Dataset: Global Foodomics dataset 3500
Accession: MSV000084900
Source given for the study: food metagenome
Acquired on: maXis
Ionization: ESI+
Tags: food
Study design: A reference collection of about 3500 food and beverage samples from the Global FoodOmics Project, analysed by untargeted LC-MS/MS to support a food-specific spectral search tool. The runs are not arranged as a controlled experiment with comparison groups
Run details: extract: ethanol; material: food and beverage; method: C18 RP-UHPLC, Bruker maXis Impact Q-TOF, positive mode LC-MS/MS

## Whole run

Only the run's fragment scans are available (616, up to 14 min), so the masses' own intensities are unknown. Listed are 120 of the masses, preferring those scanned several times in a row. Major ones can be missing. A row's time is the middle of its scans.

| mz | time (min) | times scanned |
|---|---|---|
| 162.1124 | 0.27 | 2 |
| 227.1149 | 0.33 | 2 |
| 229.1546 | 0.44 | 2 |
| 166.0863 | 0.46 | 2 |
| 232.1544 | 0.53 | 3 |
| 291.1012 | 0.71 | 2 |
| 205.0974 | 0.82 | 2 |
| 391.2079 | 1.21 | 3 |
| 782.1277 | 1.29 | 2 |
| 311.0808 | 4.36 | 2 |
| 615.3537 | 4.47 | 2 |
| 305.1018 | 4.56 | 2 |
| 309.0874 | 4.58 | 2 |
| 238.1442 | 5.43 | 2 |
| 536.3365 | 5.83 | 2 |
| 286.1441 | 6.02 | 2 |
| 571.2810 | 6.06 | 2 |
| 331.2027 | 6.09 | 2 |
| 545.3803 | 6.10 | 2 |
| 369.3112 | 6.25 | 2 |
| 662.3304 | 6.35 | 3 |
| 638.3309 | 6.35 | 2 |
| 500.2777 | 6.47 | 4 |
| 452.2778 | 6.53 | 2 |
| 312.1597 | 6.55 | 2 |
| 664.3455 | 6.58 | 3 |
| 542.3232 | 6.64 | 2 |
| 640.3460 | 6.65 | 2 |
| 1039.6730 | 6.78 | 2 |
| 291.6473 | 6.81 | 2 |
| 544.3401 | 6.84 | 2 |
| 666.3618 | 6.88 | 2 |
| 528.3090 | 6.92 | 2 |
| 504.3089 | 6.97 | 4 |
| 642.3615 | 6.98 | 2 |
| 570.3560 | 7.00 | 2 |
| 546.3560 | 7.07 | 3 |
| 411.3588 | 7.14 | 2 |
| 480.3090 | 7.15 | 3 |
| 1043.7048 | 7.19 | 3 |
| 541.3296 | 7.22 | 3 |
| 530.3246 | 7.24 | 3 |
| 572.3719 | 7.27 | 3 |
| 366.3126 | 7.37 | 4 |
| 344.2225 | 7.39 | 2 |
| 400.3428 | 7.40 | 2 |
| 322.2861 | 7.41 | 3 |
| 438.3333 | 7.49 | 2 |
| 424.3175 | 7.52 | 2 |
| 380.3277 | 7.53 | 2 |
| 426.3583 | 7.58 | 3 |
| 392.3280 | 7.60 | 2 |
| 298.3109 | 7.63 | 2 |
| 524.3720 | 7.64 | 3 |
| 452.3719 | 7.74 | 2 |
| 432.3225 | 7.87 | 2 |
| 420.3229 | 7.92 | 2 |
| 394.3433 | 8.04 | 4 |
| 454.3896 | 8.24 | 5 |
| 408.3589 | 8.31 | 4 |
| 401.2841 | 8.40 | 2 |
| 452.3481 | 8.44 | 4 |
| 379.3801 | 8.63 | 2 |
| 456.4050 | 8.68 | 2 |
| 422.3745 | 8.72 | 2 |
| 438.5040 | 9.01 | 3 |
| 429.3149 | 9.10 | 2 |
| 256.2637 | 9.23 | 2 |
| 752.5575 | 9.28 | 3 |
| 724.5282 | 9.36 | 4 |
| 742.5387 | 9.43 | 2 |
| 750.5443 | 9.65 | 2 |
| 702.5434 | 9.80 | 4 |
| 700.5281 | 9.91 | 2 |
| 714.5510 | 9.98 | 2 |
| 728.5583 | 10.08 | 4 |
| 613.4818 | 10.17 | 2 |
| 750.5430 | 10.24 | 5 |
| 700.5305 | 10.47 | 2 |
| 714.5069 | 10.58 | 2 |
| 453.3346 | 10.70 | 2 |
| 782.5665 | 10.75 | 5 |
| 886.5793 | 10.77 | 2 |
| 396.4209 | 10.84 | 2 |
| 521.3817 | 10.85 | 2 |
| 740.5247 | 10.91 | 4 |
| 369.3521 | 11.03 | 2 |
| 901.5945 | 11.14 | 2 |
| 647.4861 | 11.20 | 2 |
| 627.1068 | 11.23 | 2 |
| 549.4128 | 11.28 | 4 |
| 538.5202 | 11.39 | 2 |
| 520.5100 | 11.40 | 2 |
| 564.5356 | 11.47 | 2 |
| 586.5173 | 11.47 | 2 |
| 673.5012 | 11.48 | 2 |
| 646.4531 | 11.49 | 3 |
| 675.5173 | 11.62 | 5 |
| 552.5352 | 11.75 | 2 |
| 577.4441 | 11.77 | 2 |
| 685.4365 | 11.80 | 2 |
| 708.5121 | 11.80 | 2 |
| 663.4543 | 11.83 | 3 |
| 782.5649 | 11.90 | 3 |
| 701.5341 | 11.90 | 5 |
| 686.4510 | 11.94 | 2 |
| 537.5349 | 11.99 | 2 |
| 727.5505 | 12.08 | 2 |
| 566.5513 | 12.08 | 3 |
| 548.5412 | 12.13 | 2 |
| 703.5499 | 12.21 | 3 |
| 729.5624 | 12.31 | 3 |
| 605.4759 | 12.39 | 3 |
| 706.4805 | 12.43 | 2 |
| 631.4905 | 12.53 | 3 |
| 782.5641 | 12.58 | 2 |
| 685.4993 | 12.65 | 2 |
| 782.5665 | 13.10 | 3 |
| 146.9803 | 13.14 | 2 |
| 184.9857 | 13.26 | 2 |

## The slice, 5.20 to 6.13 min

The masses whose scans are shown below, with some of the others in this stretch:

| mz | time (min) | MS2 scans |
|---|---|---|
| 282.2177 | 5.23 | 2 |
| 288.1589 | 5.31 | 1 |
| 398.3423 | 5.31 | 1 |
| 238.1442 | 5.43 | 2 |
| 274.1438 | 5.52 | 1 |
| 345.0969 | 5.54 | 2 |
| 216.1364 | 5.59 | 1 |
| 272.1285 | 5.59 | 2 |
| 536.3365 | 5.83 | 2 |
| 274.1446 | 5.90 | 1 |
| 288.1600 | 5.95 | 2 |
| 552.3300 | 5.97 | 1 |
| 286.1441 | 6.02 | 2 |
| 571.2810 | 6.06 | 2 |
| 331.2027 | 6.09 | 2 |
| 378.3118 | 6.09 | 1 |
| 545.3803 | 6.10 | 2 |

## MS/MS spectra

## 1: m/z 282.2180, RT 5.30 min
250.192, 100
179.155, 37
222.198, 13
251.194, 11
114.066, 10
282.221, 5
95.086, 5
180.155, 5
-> Likely formula C15H27N3O2 ([M+H]+, ion C15H28N3O2+).
Peaks:
95.086 C7H11+
114.066 C4H8N3O+
179.155 C11H19N2+
250.192 C14H24N3O+ loss of CH4O
282.221 C15H28N3O2+ precursor

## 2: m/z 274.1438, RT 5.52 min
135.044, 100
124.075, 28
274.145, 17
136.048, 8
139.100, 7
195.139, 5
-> [M+H]+ of C16H19NO3, probably Piperamide-C5:1, O=C(C=CCCc1ccc2c(c1)OCO2)N1CCCC1. Class: Benzodioxoles.
Peaks:
124.075 C7H10NO+ from *C=CC(=O)N1CCCC1
135.044 C8H7O2+ methylenedioxybenzyl or methoxybenzoyl
274.145 C16H20NO3+ precursor
Ranked candidates for C16H19NO3 [M+H]+:
Piperamide-C5:1, O=C(C=CCCc1ccc2c(c1)OCO2)N1CCCC1, p=71%
other, p=29%

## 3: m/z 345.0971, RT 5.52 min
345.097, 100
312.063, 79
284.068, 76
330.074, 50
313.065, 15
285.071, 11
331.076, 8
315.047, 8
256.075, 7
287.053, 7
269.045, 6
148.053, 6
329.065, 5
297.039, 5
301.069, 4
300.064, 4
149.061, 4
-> Likely formula C18H16O7 ([M+H]+, ion C18H17O7+). Class: Flavonoids.
Peaks:
269.045 C15H9O5+ loss of C3H8O2
284.068 C16H12O5+•
297.039 C16H9O6+
312.063 C17H12O6+•
329.065 C17H13O7+ loss of CH4
330.074 C17H14O7+•
345.097 C18H17O7+ precursor
Ranked candidates for C18H16O7 [M+H]+:
Cirsilineol, COc1cc(-c2cc(=O)c3c(O)c(OC)c(OC)cc3o2)ccc1O, p=50%
Eupatorin, COc1ccc(-c2cc(=O)c3c(O)c(OC)c(OC)cc3o2)cc1O, p=31%
other, p=19%

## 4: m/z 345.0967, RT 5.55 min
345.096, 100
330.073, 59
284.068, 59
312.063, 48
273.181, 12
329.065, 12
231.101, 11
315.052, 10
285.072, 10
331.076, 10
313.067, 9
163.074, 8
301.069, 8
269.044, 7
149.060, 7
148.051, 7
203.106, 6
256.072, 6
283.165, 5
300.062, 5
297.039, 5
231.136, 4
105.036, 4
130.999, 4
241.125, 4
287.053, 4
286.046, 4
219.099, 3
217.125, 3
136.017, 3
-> Likely formula C18H16O7 ([M+H]+, ion C18H17O7+). Class: Flavonoids.
Peaks:
149.060 C9H9O2+
231.101 C14H15O3+
284.068 C16H12O5+•
297.039 C16H9O6+
312.063 C17H12O6+•
329.065 C17H13O7+ loss of CH4
330.073 C17H14O7+•
345.096 C18H17O7+ precursor
Ranked candidates for C18H16O7 [M+H]+:
Cirsilineol, COc1cc(-c2cc(=O)c3c(O)c(OC)c(OC)cc3o2)ccc1O, p=50%
Eupatorin, COc1ccc(-c2cc(=O)c3c(O)c(OC)c(OC)cc3o2)cc1O, p=31%
other, p=19%

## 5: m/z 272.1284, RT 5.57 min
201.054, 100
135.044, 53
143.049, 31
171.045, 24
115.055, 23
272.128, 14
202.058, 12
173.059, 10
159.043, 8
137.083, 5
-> [M+H]+, C16H17NO3, O=C(C=CC=Cc1ccc2c(c1)OCO2)N1CCCC1, Piperyline [level 2] Stereochemistry is not determined. Compound class: Organoheterocyclic compounds > Benzodioxoles.
Peaks:
115.055 C9H7+
135.044 C8H7O2+
143.049 C10H7O+
159.043 C10H7O2+
171.045 C11H7O2+
173.059 C11H9O2+ from *C=CC=Cc1ccc2c(c1)OCO2
201.054 C12H9O3+ from *C(=O)C=CC=Cc1ccc2c(c1)OCO2
272.128 C16H18NO3+ precursor

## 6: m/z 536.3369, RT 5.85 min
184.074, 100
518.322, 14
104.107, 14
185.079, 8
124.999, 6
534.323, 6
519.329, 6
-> A weak lead: LPC 18:2;O, C26H50NO8P, [M+H]+.
Peaks:
104.107 C5H14NO+
124.999 C2H6O4P+
184.074 C5H15NO4P+

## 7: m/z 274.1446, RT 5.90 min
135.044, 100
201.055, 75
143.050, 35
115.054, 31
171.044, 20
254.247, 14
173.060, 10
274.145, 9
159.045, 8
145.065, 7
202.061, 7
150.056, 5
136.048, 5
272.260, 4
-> Level 2: Piperlonguminine | C16H19NO3 | [M+H]+ | C(NC(=O)C=CC=Cc1ccc2c(c1)OCO2)C(C)C Regioisomers cannot be ruled out by MS2. Belongs to Organoheterocyclic compounds > Benzodioxoles.
Peaks:
115.054 C9H7+
135.044 C8H7O2+
143.050 C10H7O+
145.065 C10H9O+
150.056 C8H8NO2+
159.045 C10H7O2+
171.044 C11H7O2+
173.060 C11H9O2+ from *C=CC=Cc1ccc2c(c1)OCO2
201.055 C12H9O3+ from *C(=O)C=CC=Cc1ccc2c(c1)OCO2
274.145 C16H20NO3+ precursor

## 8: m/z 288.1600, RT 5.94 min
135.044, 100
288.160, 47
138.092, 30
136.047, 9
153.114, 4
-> [M+H]+ of Piperanine (C17H21NO3); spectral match. O=C(C=CCCc1ccc2c(c1)OCO2)N1CCCCC1. Compound class: Organoheterocyclic compounds > Benzodioxoles.
Peaks:
135.044 C8H7O2+ methylenedioxybenzyl or methoxybenzoyl
138.092 C8H12NO+ from *C=CC(=O)N1CCCCC1
288.160 C17H22NO3+ precursor

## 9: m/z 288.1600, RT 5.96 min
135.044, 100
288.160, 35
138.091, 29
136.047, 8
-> Neutral formula C17H21NO3 ([M+H]+); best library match Piperanine, SMILES O=C(C=CCCc1ccc2c(c1)OCO2)N1CCCCC1. Regioisomers cannot be ruled out by MS2. Compound class: Organoheterocyclic compounds / Benzodioxoles.
Peaks:
135.044 C8H7O2+ methylenedioxybenzyl or methoxybenzoyl
138.091 C8H12NO+ from *C=CC(=O)N1CCCCC1
288.160 C17H22NO3+ precursor

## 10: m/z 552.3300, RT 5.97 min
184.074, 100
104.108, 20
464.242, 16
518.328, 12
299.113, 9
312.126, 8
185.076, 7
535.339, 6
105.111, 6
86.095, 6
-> Tentative composition C26H51NO9P+. This ion alone may not settle the call.
Peaks:
184.074 C5H15NO4P+
464.242 C21H39NO8P+ loss of C5H12O

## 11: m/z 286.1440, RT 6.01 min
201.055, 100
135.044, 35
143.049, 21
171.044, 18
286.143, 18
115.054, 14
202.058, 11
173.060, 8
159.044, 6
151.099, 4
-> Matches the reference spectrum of Piperine. Formula C17H19NO3, ion [M+H]+, structure O=C(C=CC=Cc1ccc2c(c1)OCO2)N1CCCCC1. Regioisomers cannot be ruled out by MS2. Compound class: Alkaloids and derivatives.
Peaks:
115.054 C9H7+
135.044 C8H7O2+
143.049 C10H7O+
159.044 C10H7O2+
171.044 C11H7O2+
173.060 C11H9O2+ from *C=CC=Cc1ccc2c(c1)OCO2
201.055 C12H9O3+ from *C(=O)C=CC=Cc1ccc2c(c1)OCO2
286.143 C17H20NO3+ precursor

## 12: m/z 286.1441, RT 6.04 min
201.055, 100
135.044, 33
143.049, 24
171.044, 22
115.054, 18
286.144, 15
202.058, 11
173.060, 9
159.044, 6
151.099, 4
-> [M+H]+, C17H19NO3, c1cc(C=CC=CC(=O)N2CCCCC2)cc2c1OCO2, Piperine [level 2]. Belongs to Alkaloids and derivatives.
Peaks:
115.054 C9H7+
135.044 C8H7O2+
143.049 C10H7O+
159.044 C10H7O2+
171.044 C11H7O2+
173.060 C11H9O2+ from *C=CC=Cc1ccc2c(c1)OCO2
201.055 C12H9O3+ from *C(=O)C=CC=Cc1ccc2c(c1)OCO2
286.144 C17H20NO3+ precursor

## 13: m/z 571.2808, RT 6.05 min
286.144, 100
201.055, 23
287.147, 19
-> Elutes with scan 11, and together they fit one molecule, C17H19NO3, as [M+H]+ there and [2M+H]+ here. The ion is then C34H39N2O6+.
Peaks:
201.055 C12H9O3+
286.144 C17H20NO3+

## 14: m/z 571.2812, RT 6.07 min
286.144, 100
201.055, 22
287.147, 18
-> Elutes with scan 11, and together they fit one molecule, C17H19NO3, as [M+H]+ there and [2M+H]+ here. The ion is then C34H39N2O6+.
Peaks:
201.055 C12H9O3+
286.144 C17H20NO3+

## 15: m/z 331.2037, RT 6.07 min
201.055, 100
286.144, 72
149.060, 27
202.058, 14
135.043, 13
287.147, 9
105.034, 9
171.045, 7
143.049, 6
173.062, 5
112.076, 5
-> Likely formula C19H26N2O3 ([M+H]+, ion C19H27N2O3+). Class: Benzodioxoles.
Peaks:
105.034 C7H5O+
112.076 C6H10NO+
143.049 C10H7O+
149.060 C9H9O2+
171.045 C11H7O2+
201.055 C12H9O3+
286.144 C17H20NO3+ loss of C2H7N

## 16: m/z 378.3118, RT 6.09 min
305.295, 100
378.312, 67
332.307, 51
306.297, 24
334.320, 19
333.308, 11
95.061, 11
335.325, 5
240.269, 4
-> Precursor loses CH2O2 to 332.307. Tentative formulas, best first: C22H40N3O2+ 0.58. If right, neutral C22H39N3O2, [M+H]+. Assuming C22H40N3O2+: peaks explained: 332.307 C21H38N3+, 305.295 C20H37N2+, 240.269 C16H34N+, 95.061 C5H7N2+.

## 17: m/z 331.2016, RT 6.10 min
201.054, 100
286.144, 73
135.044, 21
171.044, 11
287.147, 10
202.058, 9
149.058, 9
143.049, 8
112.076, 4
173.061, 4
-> Likely formula C19H26N2O3 ([M+H]+, ion C19H27N2O3+). Class: Benzodioxoles.
Peaks:
112.076 C6H10NO+
135.044 C8H7O2+
143.049 C10H7O+
171.044 C11H7O2+
173.061 C11H9O2+
201.054 C12H9O3+
286.144 C17H20NO3+ loss of C2H7N

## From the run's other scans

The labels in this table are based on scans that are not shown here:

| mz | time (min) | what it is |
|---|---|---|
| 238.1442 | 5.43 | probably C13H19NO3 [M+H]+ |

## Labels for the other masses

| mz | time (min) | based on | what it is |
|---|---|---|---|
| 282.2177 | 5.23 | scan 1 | probably C15H27N3O2 [M+H]+ |
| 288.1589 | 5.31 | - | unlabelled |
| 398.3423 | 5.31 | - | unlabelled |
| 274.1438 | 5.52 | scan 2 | likely Piperamide-C5:1, C16H19NO3 [M+H]+ |
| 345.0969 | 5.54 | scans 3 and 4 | probably C18H16O7 [M+H]+ |
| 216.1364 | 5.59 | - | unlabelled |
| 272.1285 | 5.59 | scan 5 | putatively Piperyline, C16H17NO3 [M+H]+ |
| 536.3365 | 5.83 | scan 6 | tentatively LPC 18:2;O, C26H50NO8P [M+H]+ |
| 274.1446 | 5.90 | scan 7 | putatively Piperlonguminine, C16H19NO3 [M+H]+ |
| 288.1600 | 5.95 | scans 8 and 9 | putatively Piperanine, C17H21NO3 [M+H]+ |
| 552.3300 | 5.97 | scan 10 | tentatively C26H51NO9P+ |
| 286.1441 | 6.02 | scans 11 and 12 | putatively Piperine, C17H19NO3 [M+H]+ |
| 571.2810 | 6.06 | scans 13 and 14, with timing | probably [2M+H]+ of the molecule that gives 286.1441 (putatively Piperine) |
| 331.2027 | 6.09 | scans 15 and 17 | probably C19H26N2O3 [M+H]+ |
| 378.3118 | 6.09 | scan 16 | unlabelled |
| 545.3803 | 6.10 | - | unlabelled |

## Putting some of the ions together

- At 6.02 min, 2 masses probably come from one molecule, putatively Piperine (C17H19NO3): 286.1441 [M+H]+ and 571.2810 [2M+H]+.